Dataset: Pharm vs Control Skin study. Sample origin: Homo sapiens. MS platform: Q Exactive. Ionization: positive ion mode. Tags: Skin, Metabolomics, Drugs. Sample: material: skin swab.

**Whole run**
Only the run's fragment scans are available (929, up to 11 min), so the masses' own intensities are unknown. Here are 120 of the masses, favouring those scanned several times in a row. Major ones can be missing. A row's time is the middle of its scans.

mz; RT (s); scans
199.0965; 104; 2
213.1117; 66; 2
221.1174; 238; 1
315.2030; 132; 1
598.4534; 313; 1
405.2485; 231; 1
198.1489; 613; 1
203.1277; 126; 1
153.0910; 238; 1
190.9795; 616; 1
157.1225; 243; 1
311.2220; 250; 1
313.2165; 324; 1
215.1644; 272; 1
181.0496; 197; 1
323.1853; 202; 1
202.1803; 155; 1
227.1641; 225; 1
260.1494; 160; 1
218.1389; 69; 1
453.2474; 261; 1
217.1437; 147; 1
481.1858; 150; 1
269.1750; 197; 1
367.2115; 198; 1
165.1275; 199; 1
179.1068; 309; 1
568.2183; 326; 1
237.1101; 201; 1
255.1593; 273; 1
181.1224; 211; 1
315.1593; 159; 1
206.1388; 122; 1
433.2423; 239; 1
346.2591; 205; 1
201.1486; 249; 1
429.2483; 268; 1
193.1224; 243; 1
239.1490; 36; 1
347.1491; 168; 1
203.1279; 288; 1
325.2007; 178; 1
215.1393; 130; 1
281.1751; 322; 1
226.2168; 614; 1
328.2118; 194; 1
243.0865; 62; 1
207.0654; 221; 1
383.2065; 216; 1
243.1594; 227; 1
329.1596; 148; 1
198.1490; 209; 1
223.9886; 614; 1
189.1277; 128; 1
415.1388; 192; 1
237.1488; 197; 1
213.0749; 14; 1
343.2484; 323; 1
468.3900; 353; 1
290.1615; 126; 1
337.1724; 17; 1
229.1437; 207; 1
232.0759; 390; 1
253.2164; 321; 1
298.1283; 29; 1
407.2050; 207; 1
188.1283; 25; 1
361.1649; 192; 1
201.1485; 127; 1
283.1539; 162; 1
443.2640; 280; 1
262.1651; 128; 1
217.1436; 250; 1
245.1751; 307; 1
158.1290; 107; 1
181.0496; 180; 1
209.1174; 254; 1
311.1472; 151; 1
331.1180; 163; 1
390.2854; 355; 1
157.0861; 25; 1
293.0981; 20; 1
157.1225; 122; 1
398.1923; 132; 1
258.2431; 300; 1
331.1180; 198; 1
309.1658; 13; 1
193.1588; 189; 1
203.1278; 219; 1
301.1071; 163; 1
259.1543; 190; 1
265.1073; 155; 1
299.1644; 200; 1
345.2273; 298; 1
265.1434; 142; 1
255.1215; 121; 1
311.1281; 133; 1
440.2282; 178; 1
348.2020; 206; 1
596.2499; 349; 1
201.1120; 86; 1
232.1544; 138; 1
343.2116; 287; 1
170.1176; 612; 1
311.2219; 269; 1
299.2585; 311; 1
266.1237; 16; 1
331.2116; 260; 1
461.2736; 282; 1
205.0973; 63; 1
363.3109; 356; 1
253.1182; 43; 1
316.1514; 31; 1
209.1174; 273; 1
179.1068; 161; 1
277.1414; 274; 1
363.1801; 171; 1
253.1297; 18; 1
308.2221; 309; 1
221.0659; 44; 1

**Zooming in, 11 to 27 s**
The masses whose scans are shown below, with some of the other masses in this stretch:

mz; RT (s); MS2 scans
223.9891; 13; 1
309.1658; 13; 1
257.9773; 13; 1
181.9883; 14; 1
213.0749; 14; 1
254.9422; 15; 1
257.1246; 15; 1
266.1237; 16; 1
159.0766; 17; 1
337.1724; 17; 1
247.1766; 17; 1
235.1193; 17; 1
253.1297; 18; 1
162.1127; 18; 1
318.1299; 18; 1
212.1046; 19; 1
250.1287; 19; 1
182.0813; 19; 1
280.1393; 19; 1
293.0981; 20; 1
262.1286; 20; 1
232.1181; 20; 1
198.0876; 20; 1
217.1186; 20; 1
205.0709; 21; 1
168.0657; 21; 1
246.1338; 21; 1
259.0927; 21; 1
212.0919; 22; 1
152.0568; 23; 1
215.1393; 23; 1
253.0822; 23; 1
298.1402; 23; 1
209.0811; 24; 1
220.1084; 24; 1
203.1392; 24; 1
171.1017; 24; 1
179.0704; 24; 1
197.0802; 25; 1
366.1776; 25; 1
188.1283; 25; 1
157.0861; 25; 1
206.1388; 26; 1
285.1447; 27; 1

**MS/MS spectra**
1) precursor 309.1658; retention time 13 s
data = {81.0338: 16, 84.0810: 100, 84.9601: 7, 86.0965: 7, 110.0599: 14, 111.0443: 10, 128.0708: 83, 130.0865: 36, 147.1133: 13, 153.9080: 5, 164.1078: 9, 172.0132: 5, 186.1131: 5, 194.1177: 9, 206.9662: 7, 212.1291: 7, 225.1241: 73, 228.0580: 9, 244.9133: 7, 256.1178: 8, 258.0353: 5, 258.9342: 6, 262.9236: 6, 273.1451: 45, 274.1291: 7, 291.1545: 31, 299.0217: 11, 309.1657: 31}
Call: C12H24N2O7, [M+H]+: fructosyl-lysine or an isomer (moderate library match). NC(CCCCNCC(=O)C(O)C(O)C(O)CO)C(=O)O. Compound class: Carboxylic acids and derivatives.
Fragment ions:
  81.0338 = C5H5O+
  84.0810 = C5H10N+
  86.0965 = C5H12N+
  110.0599 = C6H8NO+
  111.0443 = C6H7O2+
  128.0708 = C6H10NO2+
  130.0865 = C6H12NO2+
  147.1133 = C6H15N2O2+
  164.1078 = C10H14NO+
  194.1177 = C11H16NO2+
  212.1291 = C11H18NO3+
  225.1241 = C11H17N2O3+
  256.1178 = C12H18NO5+ (2 H2O + NH3 lost)
  273.1451 = C12H21N2O5+ (2 H2O lost)
  291.1545 = C12H23N2O6+ (H2O lost)
  309.1657 = C12H25N2O7+ precursor

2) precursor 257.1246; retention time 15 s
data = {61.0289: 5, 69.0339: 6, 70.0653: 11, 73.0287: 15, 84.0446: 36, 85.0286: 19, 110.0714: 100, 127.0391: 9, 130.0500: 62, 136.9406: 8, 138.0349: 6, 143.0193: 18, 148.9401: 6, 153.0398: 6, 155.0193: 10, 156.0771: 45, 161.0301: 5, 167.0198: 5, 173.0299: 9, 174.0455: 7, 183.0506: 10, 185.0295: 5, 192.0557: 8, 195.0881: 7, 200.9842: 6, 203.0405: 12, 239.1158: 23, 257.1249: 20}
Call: Ion C10H17N4O4+, likely [M+H]+ of C10H16N4O4; structure open. Class: Carboxylic acids and derivatives.
Fragment ions:
  61.0289 = C2H5O2+
  69.0339 = C4H5O+
  70.0653 = C4H8N+
  73.0287 = C3H5O2+
  84.0446 = C4H6NO+
  85.0286 = C4H5O2+
  110.0714 = C5H8N3+
  127.0391 = C6H7O3+
  130.0500 = C5H8NO3+
  155.0193 = C4H3N4O3+
  156.0771 = C6H10N3O2+
  173.0299 = C4H5N4O4+ (C6H12 lost)
  183.0506 = C6H7N4O3+ (C4H10O lost)
  195.0881 = C8H11N4O2+ (C2H6O2 lost)
  257.1249 = C10H17N4O4+ precursor
Ranked candidates for C10H16N4O4 [M+H]+:
  Histidylthreonine, CC(O)C(NC(=O)C(N)Cc1c[nH]cn1)C(=O)O: 0.16
  Thr-His, CC(O)C(N)C(=O)NC(Cc1cnc[nH]1)C(=O)O: 0.13
  none of these: 0.71

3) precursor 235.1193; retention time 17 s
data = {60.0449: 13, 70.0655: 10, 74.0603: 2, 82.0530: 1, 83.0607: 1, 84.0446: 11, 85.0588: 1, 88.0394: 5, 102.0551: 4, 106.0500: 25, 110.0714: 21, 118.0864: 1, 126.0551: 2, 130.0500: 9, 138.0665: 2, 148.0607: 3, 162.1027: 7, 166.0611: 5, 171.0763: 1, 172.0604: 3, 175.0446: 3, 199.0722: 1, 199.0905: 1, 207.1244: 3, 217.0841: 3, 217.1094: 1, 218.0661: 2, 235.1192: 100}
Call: Ion formula C11H15N4O2+; adduct and structure open. Class: Carboxylic acids and derivatives.
Fragment ions:
  60.0449 = C2H6NO+
  70.0655 = C4H8N+
  74.0603 = C3H8NO+
  84.0446 = C4H6NO+
  88.0394 = C3H6NO2+
  102.0551 = C4H8NO2+
  110.0714 = C5H8N3+
  126.0551 = C6H8NO2+
  138.0665 = C6H8N3O+ (C5H7NO lost)
  162.1027 = C9H12N3+ (C2H3NO2 lost)
  166.0611 = C7H8N3O2+ (C4H7N lost)
  207.1244 = C10H15N4O+ (CO lost)
  217.0841 = C11H11N3O2+•
  217.1094 = C11H13N4O+ (H2O lost)
  235.1192 = C11H15N4O2+ precursor

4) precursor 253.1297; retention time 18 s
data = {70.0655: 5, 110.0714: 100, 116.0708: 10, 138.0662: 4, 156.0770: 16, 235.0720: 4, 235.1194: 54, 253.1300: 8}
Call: [M+H]+ of C11H16N4O3; a weak lead is Histidylproline, NC(Cc1c[nH]cn1)C(=O)N1CCCC1C(=O)O or something close to it. Class: Carboxylic acids and derivatives.
Fragment ions:
  70.0655 = C4H8N+
  110.0714 = C5H8N3+
  116.0708 = C5H10NO2+
  138.0662 = C6H8N3O+
  156.0770 = C6H10N3O2+ (C5H7NO lost)
  235.1194 = C11H15N4O2+ (H2O lost)
  253.1300 = C11H17N4O3+ precursor

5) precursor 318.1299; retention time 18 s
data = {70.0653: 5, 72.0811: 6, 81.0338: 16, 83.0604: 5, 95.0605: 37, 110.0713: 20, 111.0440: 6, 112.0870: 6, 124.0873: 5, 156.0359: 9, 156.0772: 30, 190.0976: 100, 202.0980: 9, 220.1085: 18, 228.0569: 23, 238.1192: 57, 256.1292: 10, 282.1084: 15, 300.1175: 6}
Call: Ion C12H20N3O7+, likely [M+H]+ of C12H19N3O7; structure open. Class: Carboxylic acids and derivatives.
Fragment ions:
  70.0653 = C4H8N+
  72.0811 = C4H10N+
  81.0338 = C5H5O+
  83.0604 = C4H7N2+
  95.0605 = C5H7N2+
  110.0713 = C5H8N3+
  111.0440 = C6H7O2+
  112.0870 = C5H10N3+
  124.0873 = C6H10N3+
  156.0772 = C6H10N3O2+
  190.0976 = C10H12N3O+
  202.0980 = C11H12N3O+
  220.1085 = C11H14N3O2+
  238.1192 = C11H16N3O3+ (CH4O4 lost)
  256.1292 = C11H18N3O4+ (CH2O3 lost)
  282.1084 = C12H16N3O5+ (2 H2O lost)
Ranked candidates for C12H19N3O7 [M+H]+:
  <small>D</small>-Fructose-<small>L</small>-histidine, O=C(O)C(Cc1cnc[nH]1)NCC(=O)C(O)C(O)C(O)CO: 0.20
  N-(1-Deoxy-1-fructosyl)histidine, O=C(O)C(Cc1c[nH]cn1)NCC1(O)OC(CO)C(O)C1O: 0.12
  O=C(O)C(Cc1cnc[nH]1)NCC1(O)OCC(O)C(O)C1O: 0.05
  none of these: 0.63

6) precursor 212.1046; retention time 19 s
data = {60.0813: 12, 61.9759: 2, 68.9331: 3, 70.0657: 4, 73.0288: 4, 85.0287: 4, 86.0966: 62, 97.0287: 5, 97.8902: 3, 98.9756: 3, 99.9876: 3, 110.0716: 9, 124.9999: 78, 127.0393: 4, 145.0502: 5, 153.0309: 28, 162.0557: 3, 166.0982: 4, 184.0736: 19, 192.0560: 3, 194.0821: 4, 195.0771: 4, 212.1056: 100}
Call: [M]+ of C7H19NO4P, probably 2-[ethoxy(hydroxy)phosphoryl]oxyethyl-trimethylazanium, CCOP(=O)(O)OCC[N+](C)(C)C.
Fragment ions:
  60.0813 = C3H10N+ protonated trimethylamine
  70.0657 = C4H8N+
  86.0966 = C5H12N+
  124.9999 = C2H6O4P+ (C5H13N lost)
  153.0309 = C4H10O4P+ (*CCOP(=O)(O)OCC)
  184.0736 = C5H15NO4P+ phosphocholine head group
  212.1056 = C7H19NO4P+ precursor
Ranked candidates for C7H19NO4P [M]+:
  2-[ethoxy(hydroxy)phosphoryl]oxyethyl-trimethylazanium, CCOP(=O)(O)OCC[N+](C)(C)C: 0.77
  none of these: 0.23

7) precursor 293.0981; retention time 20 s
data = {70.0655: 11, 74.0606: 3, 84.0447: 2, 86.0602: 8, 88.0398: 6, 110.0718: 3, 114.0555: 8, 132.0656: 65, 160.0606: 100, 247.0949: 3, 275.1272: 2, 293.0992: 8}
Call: Level 2: EDTA | C10H16N2O8 | [M+H]+ | O=C(O)CN(CCN(CC(=O)O)CC(=O)O)CC(=O)O. Belongs to Carboxylic acids and derivatives.
Fragment ions:
  74.0606 = C3H8NO+
  86.0602 = C4H8NO+
  88.0398 = C3H6NO2+
  114.0555 = C5H8NO2+
  132.0656 = C5H10NO3+
  160.0606 = C6H10NO4+ (*CCN(CC(=O)O)CC(=O)O)
  293.0992 = C10H17N2O8+ precursor

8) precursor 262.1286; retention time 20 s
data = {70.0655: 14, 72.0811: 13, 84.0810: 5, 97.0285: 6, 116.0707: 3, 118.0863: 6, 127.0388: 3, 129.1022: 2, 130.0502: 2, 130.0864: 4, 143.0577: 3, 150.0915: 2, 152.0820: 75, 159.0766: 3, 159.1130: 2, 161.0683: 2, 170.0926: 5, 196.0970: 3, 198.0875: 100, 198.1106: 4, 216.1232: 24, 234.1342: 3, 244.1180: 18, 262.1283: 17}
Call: Best ion formula, uncertain: C11H20NO6+.

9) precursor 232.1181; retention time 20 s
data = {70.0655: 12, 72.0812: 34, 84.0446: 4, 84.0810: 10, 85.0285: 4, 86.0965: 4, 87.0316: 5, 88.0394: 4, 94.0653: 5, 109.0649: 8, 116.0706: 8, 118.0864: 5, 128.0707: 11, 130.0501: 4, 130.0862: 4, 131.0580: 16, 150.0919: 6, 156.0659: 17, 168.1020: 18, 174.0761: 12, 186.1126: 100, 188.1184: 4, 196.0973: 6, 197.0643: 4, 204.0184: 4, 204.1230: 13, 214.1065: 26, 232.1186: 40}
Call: Ion formula C10H18NO5+; adduct and structure open. Class: Carboxylic acids and derivatives.
Fragment ions:
  70.0655 = C4H8N+
  72.0812 = C4H10N+
  84.0446 = C4H6NO+
  84.0810 = C5H10N+
  88.0394 = C3H6NO2+
  94.0653 = C6H8N+
  109.0649 = C7H9O+
  116.0706 = C5H10NO2+
  118.0864 = C5H12NO2+
  128.0707 = C6H10NO2+
  130.0501 = C5H8NO3+
  150.0919 = C9H12NO+
  156.0659 = C7H10NO3+ (C3H8O2 lost)
  168.1020 = C9H14NO2+ (CH2O2 + H2O lost)
  174.0761 = C7H12NO4+ (C3H6O lost)
  186.1126 = C9H16NO3+ (CH2O2 lost)
  196.0973 = C10H14NO3+ (2 H2O lost)
  204.1230 = C9H18NO4+ (CO lost)
  232.1186 = C10H18NO5+ precursor

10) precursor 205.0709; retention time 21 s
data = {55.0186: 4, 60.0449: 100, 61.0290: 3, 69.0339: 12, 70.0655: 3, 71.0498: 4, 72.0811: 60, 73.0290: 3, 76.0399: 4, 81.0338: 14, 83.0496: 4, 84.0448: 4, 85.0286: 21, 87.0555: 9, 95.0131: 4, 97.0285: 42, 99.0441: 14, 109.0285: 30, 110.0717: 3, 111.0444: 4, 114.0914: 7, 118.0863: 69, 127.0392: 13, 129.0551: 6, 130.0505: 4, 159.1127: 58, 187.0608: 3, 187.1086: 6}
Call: Ion formula C8H13O6+; adduct and structure open. A better scan would help confirm this. Some main peaks are unassigned, so the spectrum may be mixed.

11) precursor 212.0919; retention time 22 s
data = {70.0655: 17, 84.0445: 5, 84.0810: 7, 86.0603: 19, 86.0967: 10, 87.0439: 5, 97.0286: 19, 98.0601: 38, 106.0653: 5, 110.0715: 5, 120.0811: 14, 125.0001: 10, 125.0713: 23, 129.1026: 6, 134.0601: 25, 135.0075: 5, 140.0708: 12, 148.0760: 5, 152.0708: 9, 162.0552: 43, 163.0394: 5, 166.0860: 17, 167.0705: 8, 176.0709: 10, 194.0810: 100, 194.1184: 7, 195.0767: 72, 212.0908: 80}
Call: Ion C10H14NO4+, likely [M+H]+ of C10H13NO4; structure open.
Fragment ions:
  70.0655 = C4H8N+
  84.0445 = C4H6NO+
  84.0810 = C5H10N+
  86.0603 = C4H8NO+
  87.0439 = C4H7O2+
  97.0286 = C5H5O2+
  98.0601 = C5H8NO+
  106.0653 = C7H8N+
  120.0811 = C8H10N+ (C2H4O4 lost)
  134.0601 = C8H8NO+ (C2H6O3 lost)
  140.0708 = C7H10NO2+ (C3H4O2 lost)
  148.0760 = C9H10NO+ (CH2O2 + H2O lost)
  152.0708 = C8H10NO2+ (C2H4O2 lost)
  162.0552 = C9H8NO2+
  163.0394 = C9H7O3+
  166.0860 = C9H12NO2+ (CH2O2 lost)
  167.0705 = C9H11O3+ (CH3NO lost)
  176.0709 = C10H10NO2+ (2 H2O lost)
  194.0810 = C10H12NO3+ (H2O lost)
  212.0908 = C10H14NO4+ precursor
Ranked candidates for C10H13NO4 [M+H]+:
  2-amino-1-(4-hydroxy-3,5-dimethoxyphenyl)ethanone, COc1cc(C(=O)CN)cc(OC)c1O: 0.35
  1-(3,4-dihydroxy-5-methoxyphenyl)-2-(methylamino)ethanone, CNCC(=O)c1cc(O)c(O)c(OC)c1: 0.07
  none of these: 0.58

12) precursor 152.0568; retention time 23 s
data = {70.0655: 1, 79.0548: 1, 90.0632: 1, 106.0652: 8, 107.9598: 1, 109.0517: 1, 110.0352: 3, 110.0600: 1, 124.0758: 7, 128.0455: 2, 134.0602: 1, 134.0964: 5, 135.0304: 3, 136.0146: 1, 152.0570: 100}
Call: Ion formula C5H6N5O+; adduct and structure open.

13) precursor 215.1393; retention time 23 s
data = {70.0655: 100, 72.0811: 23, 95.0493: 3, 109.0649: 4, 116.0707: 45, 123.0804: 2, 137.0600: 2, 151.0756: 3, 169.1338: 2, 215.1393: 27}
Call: Ion C10H19N2O3+, likely [M+H]+ of C10H18N2O3; structure open. Class: Carboxylic acids and derivatives.
Fragment ions:
  70.0655 = C4H8N+
  72.0811 = C4H10N+
  116.0707 = C5H10NO2+ (C5H9NO lost)
  215.1393 = C10H19N2O3+ precursor
Ranked candidates for C10H18N2O3 [M+H]+:
  H-Pro-Val-OH, CC(C)C(NC(=O)C1CCCN1)C(=O)O: 0.11
  none of these: 0.89

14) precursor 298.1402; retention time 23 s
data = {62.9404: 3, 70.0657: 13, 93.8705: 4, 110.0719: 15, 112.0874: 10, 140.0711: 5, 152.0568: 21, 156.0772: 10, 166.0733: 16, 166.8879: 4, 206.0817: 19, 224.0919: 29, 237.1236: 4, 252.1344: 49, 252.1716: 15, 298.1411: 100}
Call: Best ion formula, uncertain: C13H20N3O5+.
Fragment ions:
  70.0657 = C4H8N+
  110.0719 = C5H8N3+
  112.0874 = C5H10N3+
  140.0711 = C7H10NO2+
  156.0772 = C6H10N3O2+
  166.0733 = C8H10N2O2+•
  206.0817 = C11H12NO3+ (C2H8N2O2 lost)
  224.0919 = C11H14NO4+ (C2H6N2O lost)
  237.1236 = C12H17N2O3+ (CH3NO2 lost)
  252.1344 = C12H18N3O3+ (CH2O2 lost)
  298.1411 = C13H20N3O5+ precursor
Ranked candidates for C13H19N3O5 [M+H]+:
  O=C(O)CCCCCC(=O)NC(Cc1cnc[nH]1)C(=O)O (in silico): 0.16
  none of these: 0.84

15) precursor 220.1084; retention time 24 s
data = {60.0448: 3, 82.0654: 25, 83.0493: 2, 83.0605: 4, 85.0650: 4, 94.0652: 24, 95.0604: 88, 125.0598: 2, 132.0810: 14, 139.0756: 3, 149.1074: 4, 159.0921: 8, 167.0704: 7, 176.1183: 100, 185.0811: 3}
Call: Ion C11H14N3O2+, likely [M+H]+ of C11H13N3O2; structure open.
Fragment ions:
  82.0654 = C5H8N+
  83.0605 = C4H7N2+
  94.0652 = C6H8N+
  95.0604 = C5H7N2+
  132.0810 = C9H10N+ (C2H4N2O2 lost)
  159.0921 = C10H11N2+ (CH3NO2 lost)
  176.1183 = C10H14N3+ (CO2 lost)

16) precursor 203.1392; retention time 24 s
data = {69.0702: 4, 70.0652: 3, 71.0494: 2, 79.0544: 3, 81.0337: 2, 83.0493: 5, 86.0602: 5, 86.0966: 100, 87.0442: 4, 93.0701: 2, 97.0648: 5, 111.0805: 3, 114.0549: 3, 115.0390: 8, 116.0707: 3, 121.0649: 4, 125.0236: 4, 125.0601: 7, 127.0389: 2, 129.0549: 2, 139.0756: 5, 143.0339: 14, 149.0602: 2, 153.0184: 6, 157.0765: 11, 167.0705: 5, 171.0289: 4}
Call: Ion C9H19N2O3+, likely [M+H]+ of C9H18N2O3; structure open. Class: Carboxylic acids and derivatives.
Fragment ions:
  83.0493 = C5H7O+
  86.0602 = C4H8NO+
  86.0966 = C5H12N+
  97.0648 = C6H9O+
  115.0390 = C5H7O3+ (C4H12N2 lost)
  121.0649 = C8H9O+
  125.0601 = C7H9O2+
  139.0756 = C8H11O2+
Ranked candidates for C9H18N2O3 [M+H]+:
  Leu-ala, CC(C)CC(N)C(=O)NC(C)C(=O)O: 0.10
  CC(C)CNCC(=O)NC(C)C(=O)O (in silico): 0.05
  H-ile-ala-oh, CCC(C)C(N)C(=O)NC(C)C(=O)O: 0.05
  none of these: 0.80

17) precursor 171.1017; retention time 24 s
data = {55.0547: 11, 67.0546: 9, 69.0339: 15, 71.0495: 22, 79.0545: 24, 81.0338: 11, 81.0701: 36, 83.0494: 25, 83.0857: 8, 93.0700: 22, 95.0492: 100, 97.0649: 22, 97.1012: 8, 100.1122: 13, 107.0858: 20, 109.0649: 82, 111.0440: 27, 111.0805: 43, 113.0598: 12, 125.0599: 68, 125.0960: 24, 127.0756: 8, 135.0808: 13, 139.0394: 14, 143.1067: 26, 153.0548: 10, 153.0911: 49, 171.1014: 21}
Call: Ion C9H15O3+, likely [M+H]+ of C9H14O3; structure open.
Fragment ions:
  55.0547 = C4H7+
  67.0546 = C5H7+
  69.0339 = C4H5O+
  71.0495 = C4H7O+
  79.0545 = C6H7+ (C3H8O3 lost)
  81.0338 = C5H5O+ (C4H10O2 lost)
  81.0701 = C6H9+ (C3H6O3 lost)
  83.0494 = C5H7O+ (C4H8O2 lost)
  83.0857 = C6H11+ (C3H4O3 lost)
  93.0700 = C7H9+ (C2H6O3 lost)
  95.0492 = C6H7O+ (C3H8O2 lost)
  97.0649 = C6H9O+ (C3H6O2 lost)
  97.1012 = C7H13+ (C2H2O3 lost)
  107.0858 = C8H11+ (CH2O2 + H2O lost)
  109.0649 = C7H9O+ (C2H6O2 lost)
  111.0440 = C6H7O2+ (C3H8O lost)
  111.0805 = C7H11O+ (C2H4O2 lost)
  113.0598 = C6H9O2+ (C3H6O lost)
  125.0599 = C7H9O2+ (C2H6O lost)
  125.0960 = C8H13O+ (CH2O2 lost)
  127.0756 = C7H11O2+ (C2H4O lost)
  135.0808 = C9H11O+ (2 H2O lost)
  143.1067 = C8H15O2+ (CO lost)
  153.0911 = C9H13O2+ (H2O lost)
  171.1014 = C9H15O3+ precursor

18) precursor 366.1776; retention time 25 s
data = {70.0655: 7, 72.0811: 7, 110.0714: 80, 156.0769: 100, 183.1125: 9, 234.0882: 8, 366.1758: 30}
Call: [M+H-H2O]+ of C16H25N5O6; a weak lead is CC(C)C(NC(=O)C(N)CCC(=O)O)C(=O)NC(Cc1cnc[nH]1)C(=O)O or something close to it.
Fragment ions:
  70.0655 = C4H8N+
  72.0811 = C4H10N+
  110.0714 = C5H8N3+
  156.0769 = C6H10N3O2+
  183.1125 = C9H15N2O2+
  234.0882 = C11H12N3O3+
  366.1758 = C16H24N5O5+ precursor
Ranked candidates:
  CC(C)C(NC(=O)C(N)CCC(=O)O)C(=O)NC(Cc1cnc[nH]1)C(=O)O as [M+H-H2O]+: 0.41
  CC(C)C(NC(=O)C1CCC(=O)N1)C(=O)NC(Cc1cnc[nH]1)C(=O)O as [M+H]+ (in silico): 0.06
  none of these: 0.53

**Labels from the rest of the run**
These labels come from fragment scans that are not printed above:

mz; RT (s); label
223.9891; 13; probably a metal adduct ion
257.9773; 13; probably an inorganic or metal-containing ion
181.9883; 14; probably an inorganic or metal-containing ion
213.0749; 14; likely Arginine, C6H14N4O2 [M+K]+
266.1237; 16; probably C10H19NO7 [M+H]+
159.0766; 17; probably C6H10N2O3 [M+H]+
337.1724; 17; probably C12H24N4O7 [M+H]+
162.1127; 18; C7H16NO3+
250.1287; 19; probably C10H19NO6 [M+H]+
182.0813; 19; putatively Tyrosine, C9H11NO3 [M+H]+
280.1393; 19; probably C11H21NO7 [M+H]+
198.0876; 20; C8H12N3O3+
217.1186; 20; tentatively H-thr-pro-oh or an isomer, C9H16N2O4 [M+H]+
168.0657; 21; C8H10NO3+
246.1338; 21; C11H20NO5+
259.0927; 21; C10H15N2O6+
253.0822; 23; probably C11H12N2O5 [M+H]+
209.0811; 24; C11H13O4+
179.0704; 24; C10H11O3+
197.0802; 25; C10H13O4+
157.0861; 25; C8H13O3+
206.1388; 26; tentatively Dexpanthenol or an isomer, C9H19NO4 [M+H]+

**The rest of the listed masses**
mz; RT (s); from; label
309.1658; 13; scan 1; tentatively fructosyl-lysine or an isomer, C12H24N2O7 [M+H]+
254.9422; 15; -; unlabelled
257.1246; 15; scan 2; probably C10H16N4O4 [M+H]+
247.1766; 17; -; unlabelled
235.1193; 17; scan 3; C11H15N4O2+
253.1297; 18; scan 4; tentatively Histidylproline or an isomer, C11H16N4O3 [M+H]+
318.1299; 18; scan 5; probably C12H19N3O7 [M+H]+
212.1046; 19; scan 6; likely 2-[ethoxy(hydroxy)phosphoryl]oxyethyl-trimethylazanium, C7H19NO4P [M]+
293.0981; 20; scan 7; putatively EDTA, C10H16N2O8 [M+H]+, usually a lab contaminant
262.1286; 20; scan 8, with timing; probably [M+H-H2O]+ of the molecule that gives 280.1393 (C11H21NO7)
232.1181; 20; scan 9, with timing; probably [M+H-H2O]+ of the molecule that gives 250.1287 (C10H19NO6)
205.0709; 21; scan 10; probably C8H13O6+ (the spectrum may be mixed)
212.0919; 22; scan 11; probably C10H13NO4 [M+H]+
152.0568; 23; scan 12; probably C5H6N5O+
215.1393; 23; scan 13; probably C10H18N2O3 [M+H]+
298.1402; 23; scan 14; tentatively C13H20N3O5+
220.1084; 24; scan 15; probably C11H13N3O2 [M+H]+
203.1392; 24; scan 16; probably C9H18N2O3 [M+H]+
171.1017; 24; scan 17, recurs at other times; probably C9H14O3 [M+H]+ (perhaps background, or a peak's tail)
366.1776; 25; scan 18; tentatively CC(C)C(NC(=O)C(N)CCC(=O)O)C(=O)NC(Cc1cnc[nH]1)C(=O)O or an isomer, C16H25N5O6 [M+H-H2O]+
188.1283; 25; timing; probably [M+H-H2O]+ of the molecule that gives 206.1388 (tentatively Dexpanthenol or an isomer)
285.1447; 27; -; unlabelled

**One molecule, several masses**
- At 19 s, 2 masses probably come from one molecule, C10H19NO6: 250.1287 [M+H]+ and 232.1181 [M+H-H2O]+.
- At 19 s, 2 masses probably come from one molecule, C11H21NO7: 280.1393 [M+H]+ and 262.1286 [M+H-H2O]+.
- At 26 s, 2 masses probably come from one molecule, tentatively Dexpanthenol or an isomer (C9H19NO4): 206.1388 [M+H]+ and 188.1283 [M+H-H2O]+.